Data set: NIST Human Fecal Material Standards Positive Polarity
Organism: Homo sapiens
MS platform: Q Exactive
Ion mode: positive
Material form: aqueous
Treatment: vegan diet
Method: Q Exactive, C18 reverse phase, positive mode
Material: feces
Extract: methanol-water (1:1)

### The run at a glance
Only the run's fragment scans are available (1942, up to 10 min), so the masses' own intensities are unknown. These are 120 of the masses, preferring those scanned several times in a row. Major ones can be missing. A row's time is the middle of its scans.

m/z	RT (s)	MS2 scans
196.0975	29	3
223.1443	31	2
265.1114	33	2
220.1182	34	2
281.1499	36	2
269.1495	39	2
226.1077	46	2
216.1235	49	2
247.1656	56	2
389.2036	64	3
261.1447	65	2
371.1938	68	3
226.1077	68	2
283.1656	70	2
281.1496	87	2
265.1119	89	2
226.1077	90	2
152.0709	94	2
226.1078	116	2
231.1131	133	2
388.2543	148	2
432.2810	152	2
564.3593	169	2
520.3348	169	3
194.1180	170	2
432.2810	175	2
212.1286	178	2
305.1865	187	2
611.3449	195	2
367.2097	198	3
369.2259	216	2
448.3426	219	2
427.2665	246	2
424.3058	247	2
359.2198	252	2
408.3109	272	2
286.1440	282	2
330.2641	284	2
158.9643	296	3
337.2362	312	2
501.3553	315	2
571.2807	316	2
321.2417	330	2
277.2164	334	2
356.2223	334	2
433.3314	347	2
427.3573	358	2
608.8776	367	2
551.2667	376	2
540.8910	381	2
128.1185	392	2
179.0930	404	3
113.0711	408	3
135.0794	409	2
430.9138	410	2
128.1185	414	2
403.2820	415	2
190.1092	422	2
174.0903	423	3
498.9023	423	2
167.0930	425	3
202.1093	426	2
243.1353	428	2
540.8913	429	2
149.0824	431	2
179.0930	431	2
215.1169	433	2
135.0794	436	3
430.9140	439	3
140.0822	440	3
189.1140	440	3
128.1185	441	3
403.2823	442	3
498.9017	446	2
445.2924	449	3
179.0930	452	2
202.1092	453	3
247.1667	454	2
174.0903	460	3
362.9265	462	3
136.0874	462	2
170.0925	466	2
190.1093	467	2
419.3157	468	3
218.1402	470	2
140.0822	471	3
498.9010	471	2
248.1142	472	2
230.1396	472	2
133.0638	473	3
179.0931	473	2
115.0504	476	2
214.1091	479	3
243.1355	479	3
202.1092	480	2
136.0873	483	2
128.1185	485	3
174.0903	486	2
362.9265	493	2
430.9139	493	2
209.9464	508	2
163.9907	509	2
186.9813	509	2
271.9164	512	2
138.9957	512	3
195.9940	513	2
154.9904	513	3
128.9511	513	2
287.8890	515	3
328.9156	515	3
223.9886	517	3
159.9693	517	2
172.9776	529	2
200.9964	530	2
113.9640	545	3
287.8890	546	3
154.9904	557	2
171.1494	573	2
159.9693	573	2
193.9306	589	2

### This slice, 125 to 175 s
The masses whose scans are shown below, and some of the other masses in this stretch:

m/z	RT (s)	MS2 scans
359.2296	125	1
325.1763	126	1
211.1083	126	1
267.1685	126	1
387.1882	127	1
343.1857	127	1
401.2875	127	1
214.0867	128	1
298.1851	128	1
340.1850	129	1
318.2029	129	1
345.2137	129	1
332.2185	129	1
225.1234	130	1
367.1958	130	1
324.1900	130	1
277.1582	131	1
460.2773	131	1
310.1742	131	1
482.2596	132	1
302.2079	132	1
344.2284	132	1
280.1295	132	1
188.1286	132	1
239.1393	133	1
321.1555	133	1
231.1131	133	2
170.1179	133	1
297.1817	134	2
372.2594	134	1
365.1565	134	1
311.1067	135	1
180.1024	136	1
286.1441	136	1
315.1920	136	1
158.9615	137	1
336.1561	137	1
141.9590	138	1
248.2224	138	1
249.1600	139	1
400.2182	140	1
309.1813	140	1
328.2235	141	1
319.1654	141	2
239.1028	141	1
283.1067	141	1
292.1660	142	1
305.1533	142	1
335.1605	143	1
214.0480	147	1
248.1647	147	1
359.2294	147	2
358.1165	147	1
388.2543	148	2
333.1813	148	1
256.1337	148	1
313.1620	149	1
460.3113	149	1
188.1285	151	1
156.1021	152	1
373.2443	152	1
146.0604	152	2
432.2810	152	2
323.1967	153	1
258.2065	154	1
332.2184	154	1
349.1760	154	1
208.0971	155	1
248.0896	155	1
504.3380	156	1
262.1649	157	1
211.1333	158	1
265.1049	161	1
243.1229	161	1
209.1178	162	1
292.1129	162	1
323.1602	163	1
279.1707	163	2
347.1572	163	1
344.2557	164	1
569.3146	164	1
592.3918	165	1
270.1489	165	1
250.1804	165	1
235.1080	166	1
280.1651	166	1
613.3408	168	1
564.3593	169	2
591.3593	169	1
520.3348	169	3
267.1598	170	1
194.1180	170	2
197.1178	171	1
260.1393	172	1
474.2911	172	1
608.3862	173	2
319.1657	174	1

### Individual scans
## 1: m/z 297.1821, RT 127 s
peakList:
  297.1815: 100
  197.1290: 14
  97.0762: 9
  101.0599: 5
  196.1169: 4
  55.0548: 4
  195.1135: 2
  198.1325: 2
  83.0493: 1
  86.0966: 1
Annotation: Best ion formula, uncertain: C15H25N2O4+. Estimated probability 0.81.

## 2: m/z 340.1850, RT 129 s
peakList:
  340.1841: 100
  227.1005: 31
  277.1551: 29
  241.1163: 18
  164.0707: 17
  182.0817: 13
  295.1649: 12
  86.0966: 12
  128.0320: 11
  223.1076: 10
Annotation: Mass differences fit CH3NO to 295.1649. Likely formula C14H27N3O5 ([M+Na]+, ion C14H27N3NaO5+). Estimated probability 0.80.

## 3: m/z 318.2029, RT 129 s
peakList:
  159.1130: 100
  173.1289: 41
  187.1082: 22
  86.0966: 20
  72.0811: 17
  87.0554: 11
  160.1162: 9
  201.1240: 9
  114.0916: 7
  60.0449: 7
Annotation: Elutes with scan 2, and the two masses fit one molecule, C14H27N3O5, as [M+Na]+ there and [M+H]+ here. That would make the ion C14H28N3O5+.
Ranked candidates for C14H27N3O5 [M+H]+: Ser-Val-Ile, CCC(C)C(NC(=O)C(NC(=O)C(N)CO)C(C)C)C(=O)O (0.20); Ser-Val-Leu, CC(C)CC(NC(=O)C(NC(=O)C(N)CO)C(C)C)C(=O)O (0.15); Ser-Leu-Val, CC(C)CC(NC(=O)C(N)CO)C(=O)NC(C(=O)O)C(C)C (0.07); other (0.58)

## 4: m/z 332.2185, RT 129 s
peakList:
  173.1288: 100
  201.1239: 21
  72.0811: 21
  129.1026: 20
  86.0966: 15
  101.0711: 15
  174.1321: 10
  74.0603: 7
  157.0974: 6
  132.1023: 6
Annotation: Likely formula C15H29N3O5 ([M+H]+, ion C15H30N3O5+). Estimated probability 0.99.
Ranked candidates for C15H29N3O5 [M+H]+: Thr-Val-Ile, CCC(C)C(NC(=O)C(NC(=O)C(N)C(C)O)C(C)C)C(=O)O (0.22); Thr-Val-Leu, CC(C)CC(NC(=O)C(NC(=O)C(N)C(C)O)C(C)C)C(=O)O (0.12); other (0.66)

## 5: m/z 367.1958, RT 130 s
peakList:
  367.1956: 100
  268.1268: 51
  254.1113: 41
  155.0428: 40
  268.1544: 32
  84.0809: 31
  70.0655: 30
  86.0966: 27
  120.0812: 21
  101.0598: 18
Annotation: Best ion formula, uncertain: C15H28N4NaO5+. Estimated probability 0.69.

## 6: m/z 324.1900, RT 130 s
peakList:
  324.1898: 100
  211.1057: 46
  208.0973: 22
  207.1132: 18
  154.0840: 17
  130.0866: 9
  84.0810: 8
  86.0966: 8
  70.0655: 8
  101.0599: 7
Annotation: Likely formula C14H27N3O4 ([M+Na]+, ion C14H27N3NaO4+). Estimated probability 0.85.

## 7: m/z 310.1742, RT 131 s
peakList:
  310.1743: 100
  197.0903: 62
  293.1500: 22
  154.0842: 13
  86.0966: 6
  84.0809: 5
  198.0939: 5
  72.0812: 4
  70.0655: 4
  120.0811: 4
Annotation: Likely formula C13H25N3O4 ([M+Na]+, ion C13H25N3NaO4+). Estimated probability 0.83.

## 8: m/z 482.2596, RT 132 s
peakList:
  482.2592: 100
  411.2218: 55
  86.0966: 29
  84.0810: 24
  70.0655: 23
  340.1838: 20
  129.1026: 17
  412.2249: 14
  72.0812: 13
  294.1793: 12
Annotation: Best ion formula, uncertain: C20H37N5NaO7+. Estimated probability 0.60.

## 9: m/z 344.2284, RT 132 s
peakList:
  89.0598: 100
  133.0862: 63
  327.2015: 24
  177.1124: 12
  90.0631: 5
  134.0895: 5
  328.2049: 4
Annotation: [M+NH4]+ of C14H30O8: heptaethylene glycol, OCCOCCOCCOCCOCCOCCOCCO. Estimated probability 0.96. Class: Organooxygen compounds.
Ranked candidates for C14H30O8 [M+NH4]+: heptaethylene glycol, OCCOCCOCCOCCOCCOCCOCCO (0.96); other (0.04)

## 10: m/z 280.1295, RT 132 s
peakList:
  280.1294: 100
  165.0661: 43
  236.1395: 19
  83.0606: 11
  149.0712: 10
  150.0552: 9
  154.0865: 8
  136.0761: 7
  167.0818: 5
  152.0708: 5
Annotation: Mass differences fit CO2 to 236.1395. Small ions: 167.0818 C8H11N2O2+, 154.0865 C8H12NO2+, 152.0708 C8H10NO2+, 136.0761 C8H10NO+, 83.0606 C4H7N2+. Commonly read as 136.0761 (tyrosine immonium), though other structures fit. Formula candidates: C13H18N3O4+ 0.68. The first would be C13H17N3O4 as [M+H]+. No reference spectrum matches.

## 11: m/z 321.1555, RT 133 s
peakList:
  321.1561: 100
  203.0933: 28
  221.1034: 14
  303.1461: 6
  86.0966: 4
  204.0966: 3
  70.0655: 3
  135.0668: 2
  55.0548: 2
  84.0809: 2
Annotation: Mass differences fit H2O to 303.1461. Small ions: 135.0668 C6H7N4+, 86.0966 C5H12N+, 84.0809 C5H10N+, 70.0655 C4H8N+, 55.0548 C4H7+. Commonly read as 86.0966 (leucine or isoleucine immonium), though other structures fit. Formula candidates: C15H21N4O4+ 0.78. The first would be C15H20N4O4 as [M+H]+. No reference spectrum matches.

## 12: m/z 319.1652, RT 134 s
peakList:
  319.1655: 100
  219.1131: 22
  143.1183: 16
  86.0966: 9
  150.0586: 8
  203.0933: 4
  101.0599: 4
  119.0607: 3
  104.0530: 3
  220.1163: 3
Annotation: Best ion formula, uncertain: C17H23N2O4+. Estimated probability 0.50.
Ranked candidates for C17H23N2O4 [M]+: O=C(O)CCCCn1c[n+](CCCCC(=O)O)c2ccccc21 (in silico) (0.15); other (0.85)

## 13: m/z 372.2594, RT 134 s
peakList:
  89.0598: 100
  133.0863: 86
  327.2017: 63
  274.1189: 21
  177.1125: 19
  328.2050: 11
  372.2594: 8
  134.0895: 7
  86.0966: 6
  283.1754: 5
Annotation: Mass differences fit C2H7N to 327.2017. Likely formula C16H34O8 ([M+NH4]+, ion C16H38NO8+). Estimated probability 0.87. Class: Organooxygen compounds.

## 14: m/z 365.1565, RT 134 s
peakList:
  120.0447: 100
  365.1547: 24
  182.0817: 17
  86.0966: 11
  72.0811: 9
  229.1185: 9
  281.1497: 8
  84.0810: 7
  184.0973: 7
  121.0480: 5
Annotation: Appears at about the same time as scan 9, and together they fit one molecule, C14H30O8, as [M+NH4]+ there and [M+K]+ here. From this scan alone: Small ions: 86.0966 C5H12N+, 84.0810 C5H10N+, 72.0811 C4H10N+. No formula scored well. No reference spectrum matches.

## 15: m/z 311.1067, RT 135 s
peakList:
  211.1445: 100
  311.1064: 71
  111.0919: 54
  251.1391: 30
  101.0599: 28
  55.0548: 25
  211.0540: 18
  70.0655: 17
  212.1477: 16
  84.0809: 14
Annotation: Small ions: 111.0919 C6H11N2+, 101.0599 C5H9O2+, 84.0809 C5H10N+, 70.0655 C4H8N+, 55.0548 C4H7+. Commonly read as 70.0655 (proline immonium), though other structures fit. Formula candidates: C14H19N2O4S+ 0.31. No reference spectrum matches.

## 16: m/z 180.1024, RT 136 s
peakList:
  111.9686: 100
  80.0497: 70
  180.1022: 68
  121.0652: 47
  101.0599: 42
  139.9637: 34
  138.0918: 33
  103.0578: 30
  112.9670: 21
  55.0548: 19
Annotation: Mass differences fit C2H2O to 138.0918. Best ion formula, uncertain: C10H14NO2+.

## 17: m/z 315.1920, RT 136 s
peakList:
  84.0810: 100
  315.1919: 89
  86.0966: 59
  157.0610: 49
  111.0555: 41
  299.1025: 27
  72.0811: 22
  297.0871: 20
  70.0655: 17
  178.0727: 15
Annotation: Best ion formula, uncertain: C15H27N2O5+. Another ion of the same compound would help confirm this. Estimated probability 0.62.

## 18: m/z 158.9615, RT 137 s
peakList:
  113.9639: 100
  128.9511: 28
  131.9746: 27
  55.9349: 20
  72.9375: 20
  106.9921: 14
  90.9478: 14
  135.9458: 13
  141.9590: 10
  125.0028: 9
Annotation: Reads as salt cluster ion. Estimated probability 0.80.

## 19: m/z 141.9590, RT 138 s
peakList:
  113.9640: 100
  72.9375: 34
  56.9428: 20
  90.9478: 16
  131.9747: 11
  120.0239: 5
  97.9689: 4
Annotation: Reads as inorganic or metal-containing ion. Estimated probability 0.80.

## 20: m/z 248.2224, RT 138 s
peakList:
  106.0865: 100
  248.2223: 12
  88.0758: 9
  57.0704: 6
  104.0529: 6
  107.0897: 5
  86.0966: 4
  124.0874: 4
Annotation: Likely formula C13H29NO3 ([M+H]+, ion C13H30NO3+). Estimated probability 0.81. Class: Organonitrogen compounds.

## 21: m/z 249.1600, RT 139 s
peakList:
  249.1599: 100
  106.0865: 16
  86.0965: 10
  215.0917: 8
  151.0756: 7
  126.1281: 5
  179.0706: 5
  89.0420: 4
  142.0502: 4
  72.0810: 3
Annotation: Best ion formula, uncertain: C14H21N2O2+. Estimated probability 0.66.

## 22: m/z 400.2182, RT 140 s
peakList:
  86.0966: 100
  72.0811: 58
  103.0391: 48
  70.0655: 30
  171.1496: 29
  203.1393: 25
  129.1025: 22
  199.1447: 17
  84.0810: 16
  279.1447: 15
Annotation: Best ion formula, uncertain: C16H34NO10+. Estimated probability 0.59.

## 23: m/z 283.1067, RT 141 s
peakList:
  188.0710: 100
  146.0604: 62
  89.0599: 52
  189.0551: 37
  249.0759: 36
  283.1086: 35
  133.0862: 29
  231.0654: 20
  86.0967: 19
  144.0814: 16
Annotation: Small ions: 144.0814 C10H10N+, 133.0862 C6H13O3+, 89.0599 C4H9O2+, 86.0967 C5H12N+. Commonly read as 133.0862 (polyethylene glycol unit), 89.0599 (polyethylene glycol unit), 86.0967 (leucine or isoleucine immonium), though other structures fit. No formula scored well. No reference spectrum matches.

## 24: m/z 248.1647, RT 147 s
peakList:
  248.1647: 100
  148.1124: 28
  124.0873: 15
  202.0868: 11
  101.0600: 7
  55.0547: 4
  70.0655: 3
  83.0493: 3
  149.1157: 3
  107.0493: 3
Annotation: Best ion formula, uncertain: C15H22NO2+. Estimated probability 0.70.

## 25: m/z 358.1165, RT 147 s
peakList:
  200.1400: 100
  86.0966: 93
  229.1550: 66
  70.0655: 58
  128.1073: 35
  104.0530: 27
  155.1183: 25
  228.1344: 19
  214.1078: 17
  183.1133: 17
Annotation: Small ions: 155.1183 C8H15N2O+, 128.1073 C7H14NO+, 86.0966 C5H12N+, 70.0655 C4H8N+. Commonly read as 86.0966 (leucine or isoleucine immonium), 70.0655 (proline immonium), though other structures fit. Formula candidates: C15H21ClN3O5+ 0.20. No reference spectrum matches.

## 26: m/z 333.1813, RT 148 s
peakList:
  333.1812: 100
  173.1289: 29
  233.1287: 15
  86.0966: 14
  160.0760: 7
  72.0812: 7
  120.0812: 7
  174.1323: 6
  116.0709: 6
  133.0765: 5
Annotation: Small ions: 173.1289 C8H17N2O2+, 120.0812 C8H10N+, 116.0709 C5H10NO2+, 86.0966 C5H12N+, 72.0812 C4H10N+. Commonly read as 120.0812 (phenylalanine immonium), 86.0966 (leucine or isoleucine immonium), though other structures fit. Formula candidates: C18H25N2O4+ 0.70. The first would be C18H24N2O4 as [M+H]+. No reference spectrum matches.

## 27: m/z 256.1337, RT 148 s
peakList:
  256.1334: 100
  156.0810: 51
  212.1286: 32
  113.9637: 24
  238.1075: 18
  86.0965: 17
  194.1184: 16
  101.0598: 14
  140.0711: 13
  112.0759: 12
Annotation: Likely formula C16H18NO2 ([M]+, ion C16H18NO2+). Estimated probability 0.85.
Ranked candidates for C16H18NO2 [M]+: O=C(O)CCCC[n+]1ccc(-c2ccccc2)cc1 (in silico) (0.18); other (0.82)

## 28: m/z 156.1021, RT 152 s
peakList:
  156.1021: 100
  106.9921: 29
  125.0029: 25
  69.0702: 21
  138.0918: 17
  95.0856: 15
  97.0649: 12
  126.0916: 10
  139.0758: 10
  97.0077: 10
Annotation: Mass differences fit NH3 to 139.0758, H2O to 138.0918, CH2O to 126.0916. Likely formula C8H13NO2 ([M+H]+, ion C8H14NO2+). Estimated probability 0.80.

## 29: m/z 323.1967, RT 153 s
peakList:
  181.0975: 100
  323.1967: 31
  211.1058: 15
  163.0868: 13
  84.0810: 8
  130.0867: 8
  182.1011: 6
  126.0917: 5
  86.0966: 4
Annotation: Best ion formula, uncertain: C17H27N2O4+. This spectrum alone may not be enough to confirm it. Estimated probability 0.66.

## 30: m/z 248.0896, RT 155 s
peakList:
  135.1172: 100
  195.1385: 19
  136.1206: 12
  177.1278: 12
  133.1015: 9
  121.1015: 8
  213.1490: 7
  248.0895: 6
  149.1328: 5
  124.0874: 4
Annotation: Best ion formula, uncertain: C11H15NNaO4+. Another ion of the same compound would help confirm this. Estimated probability 0.72.

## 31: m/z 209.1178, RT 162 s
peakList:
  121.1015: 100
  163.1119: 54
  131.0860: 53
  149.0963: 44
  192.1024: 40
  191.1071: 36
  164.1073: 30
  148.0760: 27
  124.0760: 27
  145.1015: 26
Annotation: Mass differences fit H2O to 191.1071, CH2O2 to 163.1119, C2H4O2 to 149.0963, CH2O2 + H2O to 145.1015. Small ions: 164.1073 C10H14NO+, 163.1119 C11H15O+, 149.0963 C10H13O+, 131.0860 C10H11+, 121.1015 C9H13+. No formula scored well. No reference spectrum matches.

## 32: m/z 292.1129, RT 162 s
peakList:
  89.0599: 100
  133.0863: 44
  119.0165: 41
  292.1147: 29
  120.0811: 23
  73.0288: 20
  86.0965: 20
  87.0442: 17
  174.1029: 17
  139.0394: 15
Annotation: Small ions: 133.0863 C6H13O3+, 120.0811 C8H10N+, 89.0599 C4H9O2+, 86.0965 C5H12N+, 73.0288 C3H5O2+. Commonly read as 133.0863 (polyethylene glycol unit), 120.0811 (phenylalanine immonium), 89.0599 (polyethylene glycol unit), though other structures fit. No formula scored well. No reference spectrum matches.

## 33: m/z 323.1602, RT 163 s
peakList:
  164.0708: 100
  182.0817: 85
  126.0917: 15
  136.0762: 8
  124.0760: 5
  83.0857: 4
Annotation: Best ion formula, uncertain: C16H23N2O5+. Estimated probability 0.51.

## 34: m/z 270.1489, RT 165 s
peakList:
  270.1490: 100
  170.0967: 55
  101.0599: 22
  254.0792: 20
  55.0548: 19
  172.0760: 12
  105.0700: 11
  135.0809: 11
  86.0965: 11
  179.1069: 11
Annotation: Best ion formula, uncertain: C17H20NO2+. Estimated probability 0.79.

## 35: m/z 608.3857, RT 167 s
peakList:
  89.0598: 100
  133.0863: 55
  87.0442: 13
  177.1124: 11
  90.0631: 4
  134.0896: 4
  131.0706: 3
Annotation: C26H54O14, [M+NH4]+: HO-PEG13-OH or an isomer (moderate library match). OCCOCCOCCOCCOCCOCCOCCOCCOCCOCCOCCOCCOCCO

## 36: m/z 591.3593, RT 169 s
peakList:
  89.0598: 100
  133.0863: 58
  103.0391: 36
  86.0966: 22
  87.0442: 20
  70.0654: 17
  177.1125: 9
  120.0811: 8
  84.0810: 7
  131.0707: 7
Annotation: Elutes with scan 35, and together they fit one molecule, C26H54O14, as [M+NH4]+ there and [M+H]+ here. Without that clue: Small ions: 133.0863 C6H13O3+, 103.0391 C4H7O3+, 89.0598 C4H9O2+, 87.0442 C4H7O2+, 86.0966 C5H12N+. Commonly read as 133.0863 (polyethylene glycol unit), 89.0598 (polyethylene glycol unit), 86.0966 (leucine or isoleucine immonium), though other structures fit. No formula scored well. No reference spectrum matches.

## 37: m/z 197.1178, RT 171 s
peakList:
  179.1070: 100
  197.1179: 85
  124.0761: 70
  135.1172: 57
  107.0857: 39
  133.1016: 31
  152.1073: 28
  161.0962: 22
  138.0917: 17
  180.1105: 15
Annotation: Mass differences fit H2O to 179.1070, 2 H2O to 161.0962, CH2O2 + H2O to 133.1016. [M+H]+ of C11H16O3; probably Loliolide, CC1(C)CC(O)CC2(C)OC(=O)C=C12 or a near isomer. Estimated probability 0.74.
Ranked candidates for C11H16O3 [M+H]+: Loliolide, CC1(C)CC(O)CC2(C)OC(=O)C=C12 (0.48); CCC=CC1=C(CC(C)O)C(=O)OC1 (in silico) (0.05); CC(C)(O)C1C2CC3OC(=O)C1C3C2 (0.04); other (0.43)

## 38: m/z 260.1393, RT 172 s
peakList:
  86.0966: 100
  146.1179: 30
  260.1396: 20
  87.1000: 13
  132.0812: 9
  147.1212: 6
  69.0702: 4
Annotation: Small ions: 132.0812 C9H10N+, 86.0966 C5H12N+. Commonly read as 86.0966 (leucine or isoleucine immonium), though other structures fit. Formula candidates: C14H18N3O2+ 0.87. The first would be C14H17N3O2 as [M+H]+. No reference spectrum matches.

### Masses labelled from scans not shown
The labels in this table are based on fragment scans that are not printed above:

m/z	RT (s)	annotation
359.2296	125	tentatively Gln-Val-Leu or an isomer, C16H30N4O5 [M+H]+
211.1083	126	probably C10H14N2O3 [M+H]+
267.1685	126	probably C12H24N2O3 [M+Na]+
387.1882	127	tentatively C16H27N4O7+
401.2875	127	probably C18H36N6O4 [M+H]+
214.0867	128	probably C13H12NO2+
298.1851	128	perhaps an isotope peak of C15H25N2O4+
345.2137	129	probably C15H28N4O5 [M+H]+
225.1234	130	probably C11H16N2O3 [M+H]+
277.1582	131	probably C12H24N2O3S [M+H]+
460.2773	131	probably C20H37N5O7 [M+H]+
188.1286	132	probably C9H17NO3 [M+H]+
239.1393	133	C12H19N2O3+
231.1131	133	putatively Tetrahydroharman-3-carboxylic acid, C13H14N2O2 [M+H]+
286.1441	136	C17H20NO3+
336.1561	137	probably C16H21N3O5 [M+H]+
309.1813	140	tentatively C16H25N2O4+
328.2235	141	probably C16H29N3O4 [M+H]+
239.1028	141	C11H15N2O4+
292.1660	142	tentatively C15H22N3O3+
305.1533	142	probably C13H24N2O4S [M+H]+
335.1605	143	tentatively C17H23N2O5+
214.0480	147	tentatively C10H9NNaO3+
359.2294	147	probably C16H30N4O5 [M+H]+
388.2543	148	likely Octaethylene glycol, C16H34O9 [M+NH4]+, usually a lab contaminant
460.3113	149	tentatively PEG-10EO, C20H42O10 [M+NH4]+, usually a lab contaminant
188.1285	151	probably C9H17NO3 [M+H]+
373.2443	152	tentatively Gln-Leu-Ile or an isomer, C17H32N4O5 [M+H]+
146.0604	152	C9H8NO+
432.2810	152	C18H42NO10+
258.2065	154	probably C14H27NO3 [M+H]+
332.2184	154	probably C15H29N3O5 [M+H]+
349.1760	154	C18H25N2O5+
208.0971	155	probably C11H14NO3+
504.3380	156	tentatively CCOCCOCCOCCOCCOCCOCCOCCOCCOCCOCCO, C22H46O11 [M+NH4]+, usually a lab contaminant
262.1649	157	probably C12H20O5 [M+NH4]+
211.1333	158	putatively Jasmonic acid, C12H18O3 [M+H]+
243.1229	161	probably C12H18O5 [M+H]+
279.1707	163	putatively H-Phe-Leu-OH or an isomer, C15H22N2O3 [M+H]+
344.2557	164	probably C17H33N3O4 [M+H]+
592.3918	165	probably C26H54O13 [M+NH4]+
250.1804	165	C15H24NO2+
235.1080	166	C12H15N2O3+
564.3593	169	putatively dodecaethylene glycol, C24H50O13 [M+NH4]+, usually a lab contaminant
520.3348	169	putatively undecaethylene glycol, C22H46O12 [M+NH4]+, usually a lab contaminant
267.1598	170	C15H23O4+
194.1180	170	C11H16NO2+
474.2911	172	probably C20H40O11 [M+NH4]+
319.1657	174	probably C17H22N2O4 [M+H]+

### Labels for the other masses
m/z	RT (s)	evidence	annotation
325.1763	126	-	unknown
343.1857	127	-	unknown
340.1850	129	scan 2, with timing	probably [M+Na]+ of the molecule that gives 318.2029 (C14H27N3O5)
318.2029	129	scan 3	probably C14H27N3O5 [M+H]+
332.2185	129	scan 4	probably C15H29N3O5 [M+H]+
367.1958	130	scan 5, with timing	probably [M+Na]+ of the molecule that gives 345.2137 (C15H28N4O5)
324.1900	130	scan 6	probably C14H27N3O4 [M+Na]+
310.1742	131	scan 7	probably C13H25N3O4 [M+Na]+
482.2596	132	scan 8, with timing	probably [M+Na]+ of the molecule that gives 460.2773 (C20H37N5O7)
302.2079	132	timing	probably [M+H]+ of the molecule that gives 324.1900 (C14H27N3O4)
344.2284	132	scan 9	heptaethylene glycol, C14H30O8 [M+NH4]+, usually a lab contaminant
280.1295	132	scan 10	unknown
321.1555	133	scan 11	unknown
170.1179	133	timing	probably [M+H-H2O]+ of the molecule that gives 188.1286 (C9H17NO3)
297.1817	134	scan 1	tentatively C15H25N2O4+
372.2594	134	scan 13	probably C16H34O8 [M+NH4]+
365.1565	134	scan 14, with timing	probably [M+K]+ of the molecule that gives 344.2284 (heptaethylene glycol), usually a lab contaminant
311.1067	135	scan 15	unknown
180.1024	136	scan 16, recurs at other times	tentatively C10H14NO2+ (perhaps background, or a peak's tail)
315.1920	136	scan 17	tentatively C15H27N2O5+
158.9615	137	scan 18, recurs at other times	probably a salt cluster ion (perhaps background, or a peak's tail)
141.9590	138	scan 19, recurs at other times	probably an inorganic or metal-containing ion (perhaps background, or a peak's tail)
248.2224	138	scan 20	probably C13H29NO3 [M+H]+
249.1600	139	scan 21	tentatively C14H21N2O2+
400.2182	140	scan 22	tentatively C16H34NO10+
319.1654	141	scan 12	tentatively C17H23N2O4+
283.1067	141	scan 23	unknown
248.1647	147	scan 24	tentatively C15H22NO2+
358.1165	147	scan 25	unknown
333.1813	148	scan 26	unknown
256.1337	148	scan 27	probably C16H18NO2 [M]+
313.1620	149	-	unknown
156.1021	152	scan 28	probably C8H13NO2 [M+H]+
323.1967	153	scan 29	tentatively C17H27N2O4+
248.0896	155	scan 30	tentatively C11H15NNaO4+
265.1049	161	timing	probably [M+Na]+ of the molecule that gives 243.1229 (C12H18O5)
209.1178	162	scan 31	unknown
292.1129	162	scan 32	unknown
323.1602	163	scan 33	tentatively C16H23N2O5+
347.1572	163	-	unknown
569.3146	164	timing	probably [M+Na]+ of the molecule that gives 564.3593 (putatively dodecaethylene glycol), usually a lab contaminant
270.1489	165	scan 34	tentatively C17H20NO2+
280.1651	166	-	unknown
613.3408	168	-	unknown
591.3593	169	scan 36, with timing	probably [M+H]+ of the molecule that gives 608.3862 (tentatively HO-PEG13-OH or an isomer), usually a lab contaminant
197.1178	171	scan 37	likely Loliolide or an isomer, C11H16O3 [M+H]+
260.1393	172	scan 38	unknown
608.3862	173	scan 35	tentatively HO-PEG13-OH or an isomer, C26H54O14 [M+NH4]+, usually a lab contaminant

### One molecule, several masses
- At 129 s, 2 masses probably come from one molecule, C14H27N3O5: 318.2029 [M+H]+ and 340.1850 [M+Na]+.
- At 129 s, 2 masses probably come from one molecule, C15H28N4O5: 345.2137 [M+H]+ and 367.1958 [M+Na]+.
- At 130 s, 2 masses probably come from one molecule, C14H27N3O4: 324.1900 [M+Na]+ and 302.2079 [M+H]+.
- At 131 s, 2 masses probably come from one molecule, C20H37N5O7: 460.2773 [M+H]+ and 482.2596 [M+Na]+.
- At 132 s, 2 masses probably come from one molecule, heptaethylene glycol (C14H30O8), usually a lab contaminant: 344.2284 [M+NH4]+ and 365.1565 [M+K]+.
- At 132 s, 2 masses probably come from one molecule, C9H17NO3: 188.1286 [M+H]+ and 170.1179 [M+H-H2O]+.
- At 161 s, 2 masses probably come from one molecule, C12H18O5: 243.1229 [M+H]+ and 265.1049 [M+Na]+.
- At 169 s, 2 masses probably come from one molecule, putatively dodecaethylene glycol (C24H50O13), usually a lab contaminant: 564.3593 [M+NH4]+ and 569.3146 [M+Na]+.
- At 173 s, 2 masses probably come from one molecule, tentatively HO-PEG13-OH or an isomer (C26H54O14), usually a lab contaminant: 608.3862 [M+NH4]+ and 591.3593 [M+H]+.